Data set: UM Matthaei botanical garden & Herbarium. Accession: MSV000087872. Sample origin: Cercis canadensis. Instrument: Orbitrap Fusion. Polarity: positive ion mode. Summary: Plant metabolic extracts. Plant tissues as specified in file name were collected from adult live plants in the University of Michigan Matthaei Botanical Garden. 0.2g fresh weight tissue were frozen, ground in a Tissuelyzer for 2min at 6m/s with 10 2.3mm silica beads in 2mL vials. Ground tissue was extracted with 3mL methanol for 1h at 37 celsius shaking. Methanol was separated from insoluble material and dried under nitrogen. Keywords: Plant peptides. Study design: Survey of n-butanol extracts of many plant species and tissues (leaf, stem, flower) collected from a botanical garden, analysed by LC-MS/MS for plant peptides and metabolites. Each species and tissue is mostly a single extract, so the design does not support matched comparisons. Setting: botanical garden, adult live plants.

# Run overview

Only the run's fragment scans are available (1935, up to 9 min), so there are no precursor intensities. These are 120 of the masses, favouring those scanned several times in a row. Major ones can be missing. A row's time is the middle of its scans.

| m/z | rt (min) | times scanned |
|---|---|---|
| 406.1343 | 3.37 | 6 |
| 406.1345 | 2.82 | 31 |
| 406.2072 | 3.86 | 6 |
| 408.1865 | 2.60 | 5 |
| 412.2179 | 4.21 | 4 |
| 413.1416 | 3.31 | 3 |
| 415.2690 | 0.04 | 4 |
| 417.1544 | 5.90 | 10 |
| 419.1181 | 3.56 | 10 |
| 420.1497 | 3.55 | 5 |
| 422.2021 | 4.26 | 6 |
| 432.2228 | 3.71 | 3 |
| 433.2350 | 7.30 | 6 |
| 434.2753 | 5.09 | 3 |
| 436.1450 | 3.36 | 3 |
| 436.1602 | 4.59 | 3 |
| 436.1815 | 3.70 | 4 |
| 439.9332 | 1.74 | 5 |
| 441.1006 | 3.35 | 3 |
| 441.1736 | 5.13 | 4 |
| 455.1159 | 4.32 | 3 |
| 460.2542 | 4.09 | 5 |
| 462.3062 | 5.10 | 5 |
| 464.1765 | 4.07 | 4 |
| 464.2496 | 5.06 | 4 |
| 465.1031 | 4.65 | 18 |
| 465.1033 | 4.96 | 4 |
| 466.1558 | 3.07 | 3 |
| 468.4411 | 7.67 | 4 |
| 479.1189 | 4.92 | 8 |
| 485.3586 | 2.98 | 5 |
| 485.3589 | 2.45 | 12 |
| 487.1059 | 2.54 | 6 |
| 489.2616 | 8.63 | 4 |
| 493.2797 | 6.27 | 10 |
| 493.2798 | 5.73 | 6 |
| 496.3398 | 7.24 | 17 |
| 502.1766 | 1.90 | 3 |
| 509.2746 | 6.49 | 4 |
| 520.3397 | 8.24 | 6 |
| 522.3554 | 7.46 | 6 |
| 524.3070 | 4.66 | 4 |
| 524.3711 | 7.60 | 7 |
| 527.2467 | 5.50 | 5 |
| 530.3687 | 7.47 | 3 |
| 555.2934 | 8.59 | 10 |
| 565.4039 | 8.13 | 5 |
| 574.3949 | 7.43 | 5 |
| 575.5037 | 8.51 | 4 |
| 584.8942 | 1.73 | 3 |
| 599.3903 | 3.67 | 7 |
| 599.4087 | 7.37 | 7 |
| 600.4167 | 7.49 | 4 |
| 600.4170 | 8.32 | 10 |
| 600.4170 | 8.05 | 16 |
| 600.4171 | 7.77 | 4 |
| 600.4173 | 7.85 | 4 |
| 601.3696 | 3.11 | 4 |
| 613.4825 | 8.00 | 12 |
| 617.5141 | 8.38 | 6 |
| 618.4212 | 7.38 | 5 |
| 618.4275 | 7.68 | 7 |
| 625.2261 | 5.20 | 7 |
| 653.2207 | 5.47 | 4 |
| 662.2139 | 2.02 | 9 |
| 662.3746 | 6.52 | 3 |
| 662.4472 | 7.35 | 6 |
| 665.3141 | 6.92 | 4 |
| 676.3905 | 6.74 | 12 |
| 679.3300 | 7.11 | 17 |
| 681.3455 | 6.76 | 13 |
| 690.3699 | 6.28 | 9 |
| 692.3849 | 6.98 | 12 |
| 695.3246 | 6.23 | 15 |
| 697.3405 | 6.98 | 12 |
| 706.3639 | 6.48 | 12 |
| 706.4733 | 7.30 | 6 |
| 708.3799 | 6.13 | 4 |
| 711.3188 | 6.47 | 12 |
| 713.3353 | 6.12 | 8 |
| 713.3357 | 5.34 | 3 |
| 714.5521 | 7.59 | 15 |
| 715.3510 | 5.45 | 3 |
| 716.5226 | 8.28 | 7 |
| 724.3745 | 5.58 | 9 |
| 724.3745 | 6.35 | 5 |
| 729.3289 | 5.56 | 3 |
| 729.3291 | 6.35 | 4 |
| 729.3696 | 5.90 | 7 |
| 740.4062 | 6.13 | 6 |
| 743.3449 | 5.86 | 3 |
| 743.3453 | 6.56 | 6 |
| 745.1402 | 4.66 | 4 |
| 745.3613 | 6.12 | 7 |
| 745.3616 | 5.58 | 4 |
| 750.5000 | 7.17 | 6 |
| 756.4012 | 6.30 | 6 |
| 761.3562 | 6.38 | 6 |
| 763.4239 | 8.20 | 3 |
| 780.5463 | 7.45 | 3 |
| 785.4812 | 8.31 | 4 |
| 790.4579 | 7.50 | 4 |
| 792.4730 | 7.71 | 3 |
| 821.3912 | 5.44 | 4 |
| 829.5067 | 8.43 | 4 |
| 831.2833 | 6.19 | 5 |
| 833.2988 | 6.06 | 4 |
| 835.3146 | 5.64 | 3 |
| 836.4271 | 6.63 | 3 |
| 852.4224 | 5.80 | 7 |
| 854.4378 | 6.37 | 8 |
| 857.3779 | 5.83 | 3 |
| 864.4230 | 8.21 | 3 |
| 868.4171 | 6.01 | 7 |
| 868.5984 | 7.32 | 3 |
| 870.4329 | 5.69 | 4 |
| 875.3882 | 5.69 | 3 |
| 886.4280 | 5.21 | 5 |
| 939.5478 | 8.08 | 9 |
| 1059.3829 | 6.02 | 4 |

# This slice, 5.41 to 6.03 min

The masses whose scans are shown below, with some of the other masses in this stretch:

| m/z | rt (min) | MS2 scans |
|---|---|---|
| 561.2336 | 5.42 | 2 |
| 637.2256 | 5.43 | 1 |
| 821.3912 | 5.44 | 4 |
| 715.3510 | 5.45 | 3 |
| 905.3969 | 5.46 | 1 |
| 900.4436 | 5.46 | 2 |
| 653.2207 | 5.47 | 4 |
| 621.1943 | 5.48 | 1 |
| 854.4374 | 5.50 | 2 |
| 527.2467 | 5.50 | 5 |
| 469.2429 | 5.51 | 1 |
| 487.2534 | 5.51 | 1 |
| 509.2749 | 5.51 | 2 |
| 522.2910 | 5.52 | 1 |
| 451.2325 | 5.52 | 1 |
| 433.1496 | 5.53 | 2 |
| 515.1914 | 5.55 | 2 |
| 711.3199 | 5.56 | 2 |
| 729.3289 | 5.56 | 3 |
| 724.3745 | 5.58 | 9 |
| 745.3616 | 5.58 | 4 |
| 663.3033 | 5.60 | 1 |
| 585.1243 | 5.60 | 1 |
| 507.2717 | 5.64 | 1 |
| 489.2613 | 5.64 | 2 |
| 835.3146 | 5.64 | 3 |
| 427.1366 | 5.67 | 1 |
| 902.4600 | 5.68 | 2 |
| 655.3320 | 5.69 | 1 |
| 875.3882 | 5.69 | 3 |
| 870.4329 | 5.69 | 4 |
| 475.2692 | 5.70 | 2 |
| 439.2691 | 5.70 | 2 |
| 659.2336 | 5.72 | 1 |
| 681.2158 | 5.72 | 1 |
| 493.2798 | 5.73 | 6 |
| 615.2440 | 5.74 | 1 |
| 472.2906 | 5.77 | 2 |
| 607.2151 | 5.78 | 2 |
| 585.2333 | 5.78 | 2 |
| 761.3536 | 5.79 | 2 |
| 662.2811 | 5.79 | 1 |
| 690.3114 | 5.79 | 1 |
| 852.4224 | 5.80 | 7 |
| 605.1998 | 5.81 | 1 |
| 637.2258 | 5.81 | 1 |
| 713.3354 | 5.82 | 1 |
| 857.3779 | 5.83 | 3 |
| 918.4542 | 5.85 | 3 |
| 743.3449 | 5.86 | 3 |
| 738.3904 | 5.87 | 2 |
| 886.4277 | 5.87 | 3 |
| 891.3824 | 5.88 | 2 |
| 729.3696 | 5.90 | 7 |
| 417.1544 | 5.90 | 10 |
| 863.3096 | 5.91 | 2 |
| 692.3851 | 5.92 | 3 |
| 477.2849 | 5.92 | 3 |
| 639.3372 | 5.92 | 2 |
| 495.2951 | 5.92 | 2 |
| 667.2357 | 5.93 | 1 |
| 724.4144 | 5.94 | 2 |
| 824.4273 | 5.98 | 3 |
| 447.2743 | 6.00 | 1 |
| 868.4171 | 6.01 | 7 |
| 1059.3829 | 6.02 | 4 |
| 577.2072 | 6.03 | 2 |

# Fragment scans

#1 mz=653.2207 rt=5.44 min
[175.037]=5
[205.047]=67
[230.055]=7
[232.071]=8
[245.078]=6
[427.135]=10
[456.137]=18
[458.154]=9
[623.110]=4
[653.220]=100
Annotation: Likely formula C32H38O13 ([M+Na]+, ion C32H38NaO13+). This scan alone may not settle the call. Confidence 0.73.
Peak formulas, by exact mass: m/z 653.220 C32H38NaO13+ precursor | m/z 232.071 C11H13NaO4+• | m/z 230.055 C11H11NaO4+• | m/z 205.047 C9H10NaO4+ | m/z 175.037 C8H8NaO3+

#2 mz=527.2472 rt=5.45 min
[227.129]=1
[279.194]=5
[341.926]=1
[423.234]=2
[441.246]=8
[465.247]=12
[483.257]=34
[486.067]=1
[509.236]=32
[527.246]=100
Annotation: Likely formula C24H40O11 ([M+Na]+, ion C24H40NaO11+). Confidence 0.73.
Peak formulas, by exact mass: m/z 527.246 C24H40NaO11+ precursor | m/z 509.236 C24H38NaO10+ (loss of H2O) | m/z 465.247 C23H38NaO8+ (loss of CH2O3) | m/z 279.194 C15H28NaO3+

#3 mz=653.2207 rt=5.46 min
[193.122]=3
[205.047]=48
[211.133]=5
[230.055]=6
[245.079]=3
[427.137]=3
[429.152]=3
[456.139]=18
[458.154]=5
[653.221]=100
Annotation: Likely formula C32H38O13 ([M+Na]+, ion C32H38NaO13+). Confidence 0.76. Class: Furanoid lignans.
Peak formulas, by exact mass: m/z 653.221 C32H38NaO13+ precursor | m/z 427.137 C21H24NaO8+ | m/z 245.079 C12H14NaO4+ | m/z 230.055 C11H11NaO4+• | m/z 211.133 C12H19O3+ | m/z 205.047 C9H10NaO4+ | m/z 193.122 C12H17O2+

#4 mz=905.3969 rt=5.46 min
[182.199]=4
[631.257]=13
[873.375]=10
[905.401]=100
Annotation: Tentative composition C49H54N8NaO8+. Confidence 0.52.
Possible structures for C49H54N8O8 [M+Na]+ (probability): Velpatasvir, COCC1CC(c2ncc(-c3ccc4c(c3)COc3cc5c(ccc6nc(C7CCC(C)N7C(=O)C(NC(=O)OC)C(C)C)[nH]c65)cc3-4)[nH]2)N(C(=O)C(NC(=O)OC)c2ccccc2)C1 (0.11) | not listed (0.89)
Peak formulas, by exact mass: m/z 905.401 C49H54N8NaO8+ precursor | m/z 873.375 C48H50N8NaO7+ (loss of CH4O)

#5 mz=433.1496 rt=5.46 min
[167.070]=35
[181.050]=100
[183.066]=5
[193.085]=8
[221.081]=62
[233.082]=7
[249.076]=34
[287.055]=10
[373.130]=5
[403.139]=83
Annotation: Likely formula C22H24O9 ([M+H]+, ion C22H25O9+). Confidence 0.84.
Possible structures for C22H24O9 [M+H]+ (probability): C=C(C(=O)c1cc(OC)c(O)c(OC)c1)C(CO)C(=O)c1cc(OC)c(O)c(OC)c1 (0.18) | COc1cc(C2OC(=O)C3C(c4cc(OC)c(O)c(OC)c4)OCC23)cc(OC)c1O (in silico) (0.09) | not listed (0.73)
Peak formulas, by exact mass: m/z 373.130 C20H21O7+ (loss of C2H4O2) | m/z 287.055 C15H11O6+ | m/z 233.082 C13H13O4+ | m/z 221.081 C12H13O4+ | m/z 183.066 C9H11O4+ | m/z 181.050 C9H9O4+ | m/z 167.070 C9H11O3+

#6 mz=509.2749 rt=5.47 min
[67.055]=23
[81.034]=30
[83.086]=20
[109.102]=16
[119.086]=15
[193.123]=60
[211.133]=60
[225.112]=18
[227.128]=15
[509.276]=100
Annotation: Tentative composition C27H41O9+. Confidence 0.79.
Peak formulas, by exact mass: m/z 509.276 C27H41O9+ precursor | m/z 227.128 C12H19O4+ | m/z 225.112 C12H17O4+ | m/z 211.133 C12H19O3+ | m/z 193.123 C12H17O2+ | m/z 119.086 C9H11+ | m/z 109.102 C8H13+ | m/z 83.086 C6H11+ | m/z 81.034 C5H5O+ | m/z 67.055 C5H7+

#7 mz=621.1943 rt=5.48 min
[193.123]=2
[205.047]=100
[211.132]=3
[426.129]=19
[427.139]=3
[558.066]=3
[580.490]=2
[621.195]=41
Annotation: Tentative composition C28H38KO13+. This ion alone may not settle the call. Confidence 0.71.
Peak formulas, by exact mass: m/z 621.195 C28H38KO13+ precursor | m/z 205.047 C6H14KO5+

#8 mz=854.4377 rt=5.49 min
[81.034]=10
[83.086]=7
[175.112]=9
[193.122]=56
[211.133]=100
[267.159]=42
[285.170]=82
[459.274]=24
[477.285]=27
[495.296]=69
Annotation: Tentative composition C39H68NO19+.

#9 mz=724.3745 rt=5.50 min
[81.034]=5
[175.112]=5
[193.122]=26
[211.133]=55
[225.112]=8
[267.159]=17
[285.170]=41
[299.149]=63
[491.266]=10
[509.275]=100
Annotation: Composition C33H58NO16+; not identified further. Confidence 0.94.
Peak formulas, by exact mass: m/z 299.149 C15H23O6+ | m/z 285.170 C15H25O5+ | m/z 267.159 C15H23O4+ | m/z 211.133 C12H19O3+ | m/z 193.122 C12H17O2+ | m/z 175.112 C12H15O+ | m/z 81.034 C5H5O+

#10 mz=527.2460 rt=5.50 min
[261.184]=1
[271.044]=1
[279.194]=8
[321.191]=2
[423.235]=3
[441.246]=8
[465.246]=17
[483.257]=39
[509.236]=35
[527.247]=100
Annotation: Likely formula C24H40O11 ([M+Na]+, ion C24H40NaO11+). Confidence 0.74.
Peak formulas, by exact mass: m/z 527.247 C24H40NaO11+ precursor | m/z 509.236 C24H38NaO10+ (loss of H2O) | m/z 483.257 C23H40NaO9+ (loss of CO2) | m/z 465.246 C23H38NaO8+ (loss of CH2O3) | m/z 279.194 C15H28NaO3+

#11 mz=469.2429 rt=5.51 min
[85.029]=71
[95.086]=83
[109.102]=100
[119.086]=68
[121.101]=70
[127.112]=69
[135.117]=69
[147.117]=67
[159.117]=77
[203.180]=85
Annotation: Tentative composition C24H37O9+. Confidence 0.86.
Peak formulas, by exact mass: m/z 203.180 C15H23+ | m/z 159.117 C12H15+ | m/z 147.117 C11H15+ | m/z 135.117 C10H15+ | m/z 127.112 C8H15O+ | m/z 121.101 C9H13+ | m/z 119.086 C9H11+ | m/z 109.102 C8H13+ | m/z 95.086 C7H11+ | m/z 85.029 C4H5O2+

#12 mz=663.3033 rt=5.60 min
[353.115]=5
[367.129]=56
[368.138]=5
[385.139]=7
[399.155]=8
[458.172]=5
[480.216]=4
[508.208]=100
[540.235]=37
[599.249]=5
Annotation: Tentative composition C35H43N4O9+. This ion alone may not settle the call. Confidence 0.58.
Peak formulas, by exact mass: m/z 540.235 C28H34N3O8+ | m/z 508.208 C27H30N3O7+ | m/z 458.172 C26H24N3O5+ | m/z 399.155 C21H23N2O6+ | m/z 367.129 C20H19N2O5+ | m/z 353.115 C19H17N2O5+

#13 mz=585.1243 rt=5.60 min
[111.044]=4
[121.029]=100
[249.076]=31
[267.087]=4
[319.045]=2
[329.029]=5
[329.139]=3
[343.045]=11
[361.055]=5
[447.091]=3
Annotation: [M+H]+ of C28H24O14; a weak lead is CC1OC(Oc2c(-c3cc(O)c(O)c(O)c3)oc3cc(O)cc(O)c3c2=O)C(OC(=O)c2ccc(O)cc2)C(O)C1O or something close to it. Confidence 0.51. Class: Flavonoids.
Possible structures for C28H24O14 [M+H]+ (probability): CC1OC(Oc2c(-c3cc(O)c(O)c(O)c3)oc3cc(O)cc(O)c3c2=O)C(OC(=O)c2ccc(O)cc2)C(O)C1O (0.24) | not listed (0.76)
Peak formulas, by exact mass: m/z 343.045 C17H11O8+ | m/z 329.029 C16H9O8+ | m/z 249.076 C13H13O5+ | m/z 121.029 C7H5O2+

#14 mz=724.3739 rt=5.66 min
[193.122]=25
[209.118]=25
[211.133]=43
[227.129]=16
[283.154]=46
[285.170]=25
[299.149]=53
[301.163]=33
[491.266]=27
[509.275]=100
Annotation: Composition C33H58NO16+; not identified further.

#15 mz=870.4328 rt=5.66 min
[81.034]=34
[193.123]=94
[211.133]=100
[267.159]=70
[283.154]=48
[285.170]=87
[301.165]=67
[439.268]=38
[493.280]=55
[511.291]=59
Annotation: Tentative composition C39H68NO20+. Confidence 0.59.
Peak formulas, by exact mass: m/z 511.291 C27H43O9+ | m/z 301.165 C15H25O6+ | m/z 285.170 C15H25O5+ | m/z 211.133 C12H19O3+ | m/z 193.123 C12H17O2+ | m/z 81.034 C5H5O+

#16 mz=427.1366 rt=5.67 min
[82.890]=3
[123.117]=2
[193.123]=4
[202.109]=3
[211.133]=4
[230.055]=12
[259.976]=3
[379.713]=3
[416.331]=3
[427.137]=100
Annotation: Tentative composition C21H24NaO8+.

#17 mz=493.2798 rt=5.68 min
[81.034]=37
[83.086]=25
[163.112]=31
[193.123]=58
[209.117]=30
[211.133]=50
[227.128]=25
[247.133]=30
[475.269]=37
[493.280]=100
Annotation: Tentative composition C27H41O8+. Confidence 0.81.
Peak formulas, by exact mass: m/z 493.280 C27H41O8+ precursor | m/z 247.133 C15H19O3+ | m/z 211.133 C12H19O3+ | m/z 209.117 C12H17O3+ | m/z 193.123 C12H17O2+ | m/z 163.112 C11H15O+ | m/z 83.086 C6H11+ | m/z 81.034 C5H5O+

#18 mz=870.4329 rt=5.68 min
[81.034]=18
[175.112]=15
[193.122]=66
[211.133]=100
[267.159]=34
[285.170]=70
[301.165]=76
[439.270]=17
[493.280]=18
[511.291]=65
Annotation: Tentative composition C39H68NO20+.
Peak formulas, by exact mass: m/z 511.291 C27H43O9+ | m/z 493.280 C27H41O8+ | m/z 439.270 C24H39O7+ | m/z 301.165 C15H25O6+ | m/z 285.170 C15H25O5+ | m/z 267.159 C15H23O4+ | m/z 211.133 C12H19O3+ | m/z 193.122 C12H17O2+ | m/z 175.112 C12H15O+ | m/z 81.034 C5H5O+

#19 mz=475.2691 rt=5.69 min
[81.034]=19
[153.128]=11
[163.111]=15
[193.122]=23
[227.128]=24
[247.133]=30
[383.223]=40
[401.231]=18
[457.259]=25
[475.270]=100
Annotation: Composition C27H39O7+; not identified further. Confidence 0.97.
Peak formulas, by exact mass: m/z 475.270 C27H39O7+ precursor | m/z 383.223 C24H31O4+ (loss of C3H8O3) | m/z 247.133 C15H19O3+ | m/z 227.128 C12H19O4+ | m/z 193.122 C12H17O2+ | m/z 153.128 C10H17O+ | m/z 81.034 C5H5O+

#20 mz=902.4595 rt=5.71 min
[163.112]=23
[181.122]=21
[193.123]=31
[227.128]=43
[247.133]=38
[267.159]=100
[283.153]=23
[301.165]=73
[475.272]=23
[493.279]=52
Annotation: No annotation.

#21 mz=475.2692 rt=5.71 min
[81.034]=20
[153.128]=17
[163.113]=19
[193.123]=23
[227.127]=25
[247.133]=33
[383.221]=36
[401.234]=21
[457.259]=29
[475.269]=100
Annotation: Composition C27H39O7+; not identified further. Confidence 0.97.
Peak formulas, by exact mass: m/z 475.269 C27H39O7+ precursor | m/z 401.234 C24H33O5+ (loss of C3H6O2) | m/z 247.133 C15H19O3+ | m/z 193.123 C12H17O2+ | m/z 163.113 C11H15O+ | m/z 153.128 C10H17O+ | m/z 81.034 C5H5O+

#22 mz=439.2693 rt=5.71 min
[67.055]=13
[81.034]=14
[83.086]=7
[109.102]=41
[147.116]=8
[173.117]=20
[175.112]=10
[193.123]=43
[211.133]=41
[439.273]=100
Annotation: Tentative composition C24H39O7+. Confidence 0.70.
Possible structures for C24H38O7 [M+H]+ (probability): Sterepinic acid B, CC(C)=CCC(C=C(CCO)COC(=O)C(C=C(CO)CCO)CC=C(C)C)C(=O)O (0.34) | Sterepinic acid C, CC(C)=CCC(C=C(CO)CCOC(=O)C(C=C(CO)CCO)CC=C(C)C)C(=O)O (0.14) | not listed (0.52)
Peak formulas, by exact mass: m/z 439.273 C24H39O7+ precursor | m/z 211.133 C12H19O3+ | m/z 193.123 C12H17O2+ | m/z 175.112 C12H15O+ | m/z 173.117 C9H17O3+ | m/z 109.102 C8H13+ | m/z 83.086 C6H11+ | m/z 81.034 C5H5O+ | m/z 67.055 C5H7+

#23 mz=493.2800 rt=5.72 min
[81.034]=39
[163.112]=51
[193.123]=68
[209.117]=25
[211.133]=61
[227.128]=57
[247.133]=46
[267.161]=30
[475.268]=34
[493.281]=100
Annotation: Tentative composition C27H41O8+. Confidence 0.81.
Peak formulas, by exact mass: m/z 493.281 C27H41O8+ precursor | m/z 267.161 C15H23O4+ | m/z 247.133 C15H19O3+ | m/z 227.128 C12H19O4+ | m/z 211.133 C12H19O3+ | m/z 209.117 C12H17O3+ | m/z 193.123 C12H17O2+ | m/z 163.112 C11H15O+ | m/z 81.034 C5H5O+

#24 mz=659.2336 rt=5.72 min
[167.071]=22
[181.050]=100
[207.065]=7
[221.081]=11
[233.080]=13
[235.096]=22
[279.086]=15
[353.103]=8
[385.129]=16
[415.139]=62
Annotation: Likely formula C33H38O14 ([M+H]+, ion C33H39O14+). Confidence 0.95. Class: Furanoid lignans.
Peak formulas, by exact mass: m/z 385.129 C21H21O7+ | m/z 353.103 C20H17O6+ | m/z 221.081 C12H13O4+ | m/z 207.065 C11H11O4+ | m/z 181.050 C9H9O4+ | m/z 167.071 C9H11O3+

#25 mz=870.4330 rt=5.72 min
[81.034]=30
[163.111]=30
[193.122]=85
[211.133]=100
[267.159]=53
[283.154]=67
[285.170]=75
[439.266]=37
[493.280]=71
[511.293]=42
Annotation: Tentative composition C39H68NO20+. Confidence 0.59.
Peak formulas, by exact mass: m/z 511.293 C27H43O9+ | m/z 493.280 C27H41O8+ | m/z 439.266 C31H35O2+ | m/z 285.170 C15H25O5+ | m/z 267.159 C15H23O4+ | m/z 211.133 C12H19O3+ | m/z 193.122 C12H17O2+ | m/z 163.111 C11H15O+ | m/z 81.034 C5H5O+

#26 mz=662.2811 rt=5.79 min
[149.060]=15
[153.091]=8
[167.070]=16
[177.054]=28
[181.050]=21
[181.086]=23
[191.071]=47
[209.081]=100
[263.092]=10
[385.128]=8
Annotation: Likely formula C33H40O13 ([M+NH4]+, ion C33H44NO13+). Confidence 0.98.
Peak formulas, by exact mass: m/z 263.092 C14H15O5+ | m/z 209.081 C11H13O4+ | m/z 191.071 C11H11O3+ | m/z 181.086 C10H13O3+ | m/z 181.050 C9H9O4+ | m/z 177.054 C10H9O3+ | m/z 167.070 C9H11O3+ | m/z 153.091 C9H13O2+ | m/z 149.060 C9H9O2+

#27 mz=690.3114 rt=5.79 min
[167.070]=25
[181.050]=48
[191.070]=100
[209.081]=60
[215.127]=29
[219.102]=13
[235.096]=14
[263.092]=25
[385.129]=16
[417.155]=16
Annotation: Likely formula C35H44O13 ([M+NH4]+, ion C35H48NO13+). Confidence 0.94.
Peak formulas, by exact mass: m/z 417.155 C22H25O8+ | m/z 385.129 C21H21O7+ | m/z 263.092 C14H15O5+ | m/z 219.102 C13H15O3+ | m/z 209.081 C11H13O4+ | m/z 191.070 C11H11O3+ | m/z 181.050 C9H9O4+ | m/z 167.070 C9H11O3+

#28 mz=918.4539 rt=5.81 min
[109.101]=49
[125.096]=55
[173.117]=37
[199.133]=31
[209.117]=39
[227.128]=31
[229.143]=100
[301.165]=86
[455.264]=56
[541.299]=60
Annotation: By mass alone: 125.096 C8H13O+, 109.101 C8H13+.

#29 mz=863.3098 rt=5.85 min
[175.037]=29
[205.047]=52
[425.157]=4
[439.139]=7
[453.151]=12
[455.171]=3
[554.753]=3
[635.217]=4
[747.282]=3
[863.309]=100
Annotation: Tentative composition C43H52NaO17+. Confidence 0.66.
Peak formulas, by exact mass: m/z 863.309 C43H52NaO17+ precursor | m/z 635.217 C25H40NaO17+ | m/z 453.151 C32H21O3+ | m/z 425.157 C22H26NaO7+ | m/z 205.047 C9H10NaO4+ | m/z 175.037 C8H8NaO3+

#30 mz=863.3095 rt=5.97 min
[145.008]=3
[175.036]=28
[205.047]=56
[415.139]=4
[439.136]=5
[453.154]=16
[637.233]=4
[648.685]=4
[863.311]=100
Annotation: Tentative composition C43H52NaO17+. Confidence 0.66.
Peak formulas, by exact mass: m/z 863.311 C43H52NaO17+ precursor | m/z 637.233 C25H42NaO17+ | m/z 453.154 C23H26NaO8+ | m/z 415.139 C20H24NaO8+ | m/z 205.047 C9H10NaO4+ | m/z 175.036 C8H8NaO3+

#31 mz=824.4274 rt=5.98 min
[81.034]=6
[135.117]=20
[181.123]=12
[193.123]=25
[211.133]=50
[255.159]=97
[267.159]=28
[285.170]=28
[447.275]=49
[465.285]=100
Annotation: Tentative composition C38H66NO18+. Confidence 0.51.
Peak formulas, by exact mass: m/z 465.285 C26H41O7+ | m/z 447.275 C26H39O6+ | m/z 285.170 C15H25O5+ | m/z 255.159 C14H23O4+ | m/z 211.133 C12H19O3+ | m/z 193.123 C12H17O2+ | m/z 181.123 C11H17O2+ | m/z 135.117 C10H15+ | m/z 81.034 C5H5O+

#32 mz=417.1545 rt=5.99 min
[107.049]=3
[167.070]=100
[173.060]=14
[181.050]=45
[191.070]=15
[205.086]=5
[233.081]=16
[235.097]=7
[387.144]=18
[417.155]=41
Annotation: [M+H-H2O]+ of C22H26O9; best candidate, uncertain: Ciwujiatone, COc1cc(C(=O)C2COC(c3cc(OC)c(O)c(OC)c3)C2CO)cc(OC)c1O. Confidence 0.60.
Possible structures for C22H26O9 [M+H-H2O]+ (probability): Ciwujiatone, COc1cc(C(=O)C2COC(c3cc(OC)c(O)c(OC)c3)C2CO)cc(OC)c1O (0.60) | COc1cc(C2OCC3C2COC3(O)c2cc(OC)c(O)c(OC)c2)cc(OC)c1O (in silico) (0.03) | not listed (0.37)
Peak formulas, by exact mass: m/z 417.155 C22H25O8+ precursor | m/z 235.097 C13H15O4+ | m/z 233.081 C13H13O4+ | m/z 205.086 C12H13O3+ | m/z 191.070 C11H11O3+ | m/z 181.050 C9H9O4+ | m/z 173.060 C11H9O2+ | m/z 167.070 C9H11O3+

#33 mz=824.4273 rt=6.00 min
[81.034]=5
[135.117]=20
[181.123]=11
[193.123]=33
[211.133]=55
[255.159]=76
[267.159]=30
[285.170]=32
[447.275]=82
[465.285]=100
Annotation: Tentative composition C38H66NO18+. Confidence 0.51.
Peak formulas, by exact mass: m/z 465.285 C26H41O7+ | m/z 447.275 C26H39O6+ | m/z 285.170 C15H25O5+ | m/z 267.159 C15H23O4+ | m/z 255.159 C14H23O4+ | m/z 211.133 C12H19O3+ | m/z 193.123 C12H17O2+ | m/z 181.123 C11H17O2+ | m/z 135.117 C10H15+ | m/z 81.034 C5H5O+

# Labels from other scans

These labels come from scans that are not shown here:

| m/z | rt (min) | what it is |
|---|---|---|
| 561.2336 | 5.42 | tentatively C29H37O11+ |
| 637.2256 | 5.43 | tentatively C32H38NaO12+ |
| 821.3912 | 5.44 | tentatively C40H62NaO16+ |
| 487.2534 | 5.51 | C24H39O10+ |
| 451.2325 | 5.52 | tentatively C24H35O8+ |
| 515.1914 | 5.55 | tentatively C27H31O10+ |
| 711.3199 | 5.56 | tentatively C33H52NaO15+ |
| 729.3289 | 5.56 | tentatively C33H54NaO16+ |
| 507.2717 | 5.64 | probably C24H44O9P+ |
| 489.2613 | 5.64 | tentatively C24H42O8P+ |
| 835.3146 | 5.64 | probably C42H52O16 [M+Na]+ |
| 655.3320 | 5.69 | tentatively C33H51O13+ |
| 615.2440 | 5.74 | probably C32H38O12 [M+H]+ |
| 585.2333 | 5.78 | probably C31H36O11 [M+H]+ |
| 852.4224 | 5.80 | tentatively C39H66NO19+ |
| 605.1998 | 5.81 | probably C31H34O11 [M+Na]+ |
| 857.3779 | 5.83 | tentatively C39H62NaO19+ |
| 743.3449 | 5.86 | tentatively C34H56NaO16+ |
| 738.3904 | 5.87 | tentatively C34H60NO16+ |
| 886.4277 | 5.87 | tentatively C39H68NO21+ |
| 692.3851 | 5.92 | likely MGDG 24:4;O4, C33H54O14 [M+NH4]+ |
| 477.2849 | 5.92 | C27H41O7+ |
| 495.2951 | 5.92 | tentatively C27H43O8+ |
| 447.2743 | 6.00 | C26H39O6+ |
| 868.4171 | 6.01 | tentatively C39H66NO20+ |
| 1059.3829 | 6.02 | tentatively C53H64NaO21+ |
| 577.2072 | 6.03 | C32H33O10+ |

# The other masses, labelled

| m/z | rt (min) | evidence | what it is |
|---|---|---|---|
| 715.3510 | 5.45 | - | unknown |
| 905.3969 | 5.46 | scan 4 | tentatively C49H54N8NaO8+ |
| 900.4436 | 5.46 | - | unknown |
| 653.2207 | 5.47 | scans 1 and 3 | probably C32H38O13 [M+Na]+ |
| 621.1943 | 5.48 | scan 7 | tentatively C28H38KO13+ |
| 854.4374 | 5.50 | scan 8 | tentatively C39H68NO19+ |
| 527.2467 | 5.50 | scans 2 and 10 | probably C24H40O11 [M+Na]+ |
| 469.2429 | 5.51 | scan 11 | tentatively C24H37O9+ |
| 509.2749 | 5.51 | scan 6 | tentatively C27H41O9+ |
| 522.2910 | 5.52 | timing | probably [M+NH4]+ of the molecule that gives 527.2467 (C24H40O11) |
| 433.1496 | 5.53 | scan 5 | probably C22H24O9 [M+H]+ |
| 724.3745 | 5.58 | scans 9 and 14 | C33H58NO16+ |
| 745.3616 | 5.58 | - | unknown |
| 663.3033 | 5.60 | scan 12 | tentatively C35H43N4O9+ |
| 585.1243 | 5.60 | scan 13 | tentatively CC1OC(Oc2c(-c3cc(O)c(O)c(O)c3)oc3cc(O)cc(O)c3c2=O)C(OC(=O)c2ccc(O)cc2)C(O)C1O or an isomer, C28H24O14 [M+H]+ |
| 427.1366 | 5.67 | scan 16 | tentatively C21H24NaO8+ |
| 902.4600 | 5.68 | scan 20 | unknown |
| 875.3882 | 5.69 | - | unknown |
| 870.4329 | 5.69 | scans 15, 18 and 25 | tentatively C39H68NO20+ |
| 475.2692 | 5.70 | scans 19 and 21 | C27H39O7+ |
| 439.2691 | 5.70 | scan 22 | tentatively C24H39O7+ |
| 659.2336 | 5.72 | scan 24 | probably C33H38O14 [M+H]+ |
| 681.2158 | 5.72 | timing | probably [M+Na]+ of the molecule that gives 659.2336 (C33H38O14) |
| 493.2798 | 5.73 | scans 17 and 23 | tentatively C27H41O8+ |
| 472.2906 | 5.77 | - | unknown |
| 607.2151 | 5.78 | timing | probably [M+Na]+ of the molecule that gives 585.2333 (C31H36O11) |
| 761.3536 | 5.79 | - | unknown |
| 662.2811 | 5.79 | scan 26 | probably C33H40O13 [M+NH4]+ |
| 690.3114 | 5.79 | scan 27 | probably C35H44O13 [M+NH4]+ |
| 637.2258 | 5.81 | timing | probably [M+Na]+ of the molecule that gives 615.2440 (C32H38O12) |
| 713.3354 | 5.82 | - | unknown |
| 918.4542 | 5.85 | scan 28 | unknown |
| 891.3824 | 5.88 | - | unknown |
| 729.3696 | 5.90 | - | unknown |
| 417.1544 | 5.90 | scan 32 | tentatively Ciwujiatone, C22H26O9 [M+H-H2O]+ |
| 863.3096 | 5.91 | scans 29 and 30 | tentatively C43H52NaO17+ |
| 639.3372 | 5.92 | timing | probably [M+H-2H2O]+ of the molecule that gives 692.3851 (likely MGDG 24:4;O4) |
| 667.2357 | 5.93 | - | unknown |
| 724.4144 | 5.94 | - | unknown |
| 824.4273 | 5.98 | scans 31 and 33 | tentatively C38H66NO18+ |

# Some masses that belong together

- At 5.50 min, 2 masses probably come from one molecule, C24H40O11: 527.2467 [M+Na]+ and 522.2910 [M+NH4]+.
- At 5.72 min, 2 masses probably come from one molecule, C33H38O14: 659.2336 [M+H]+ and 681.2158 [M+Na]+.
- At 5.74 min, 2 masses probably come from one molecule, C32H38O12: 615.2440 [M+H]+ and 637.2258 [M+Na]+.
- At 5.78 min, 2 masses probably come from one molecule, C31H36O11: 585.2333 [M+H]+ and 607.2151 [M+Na]+.
- At 5.92 min, 2 masses probably come from one molecule, likely MGDG 24:4;O4 (C33H54O14): 692.3851 [M+NH4]+ and 639.3372 [M+H-2H2O]+.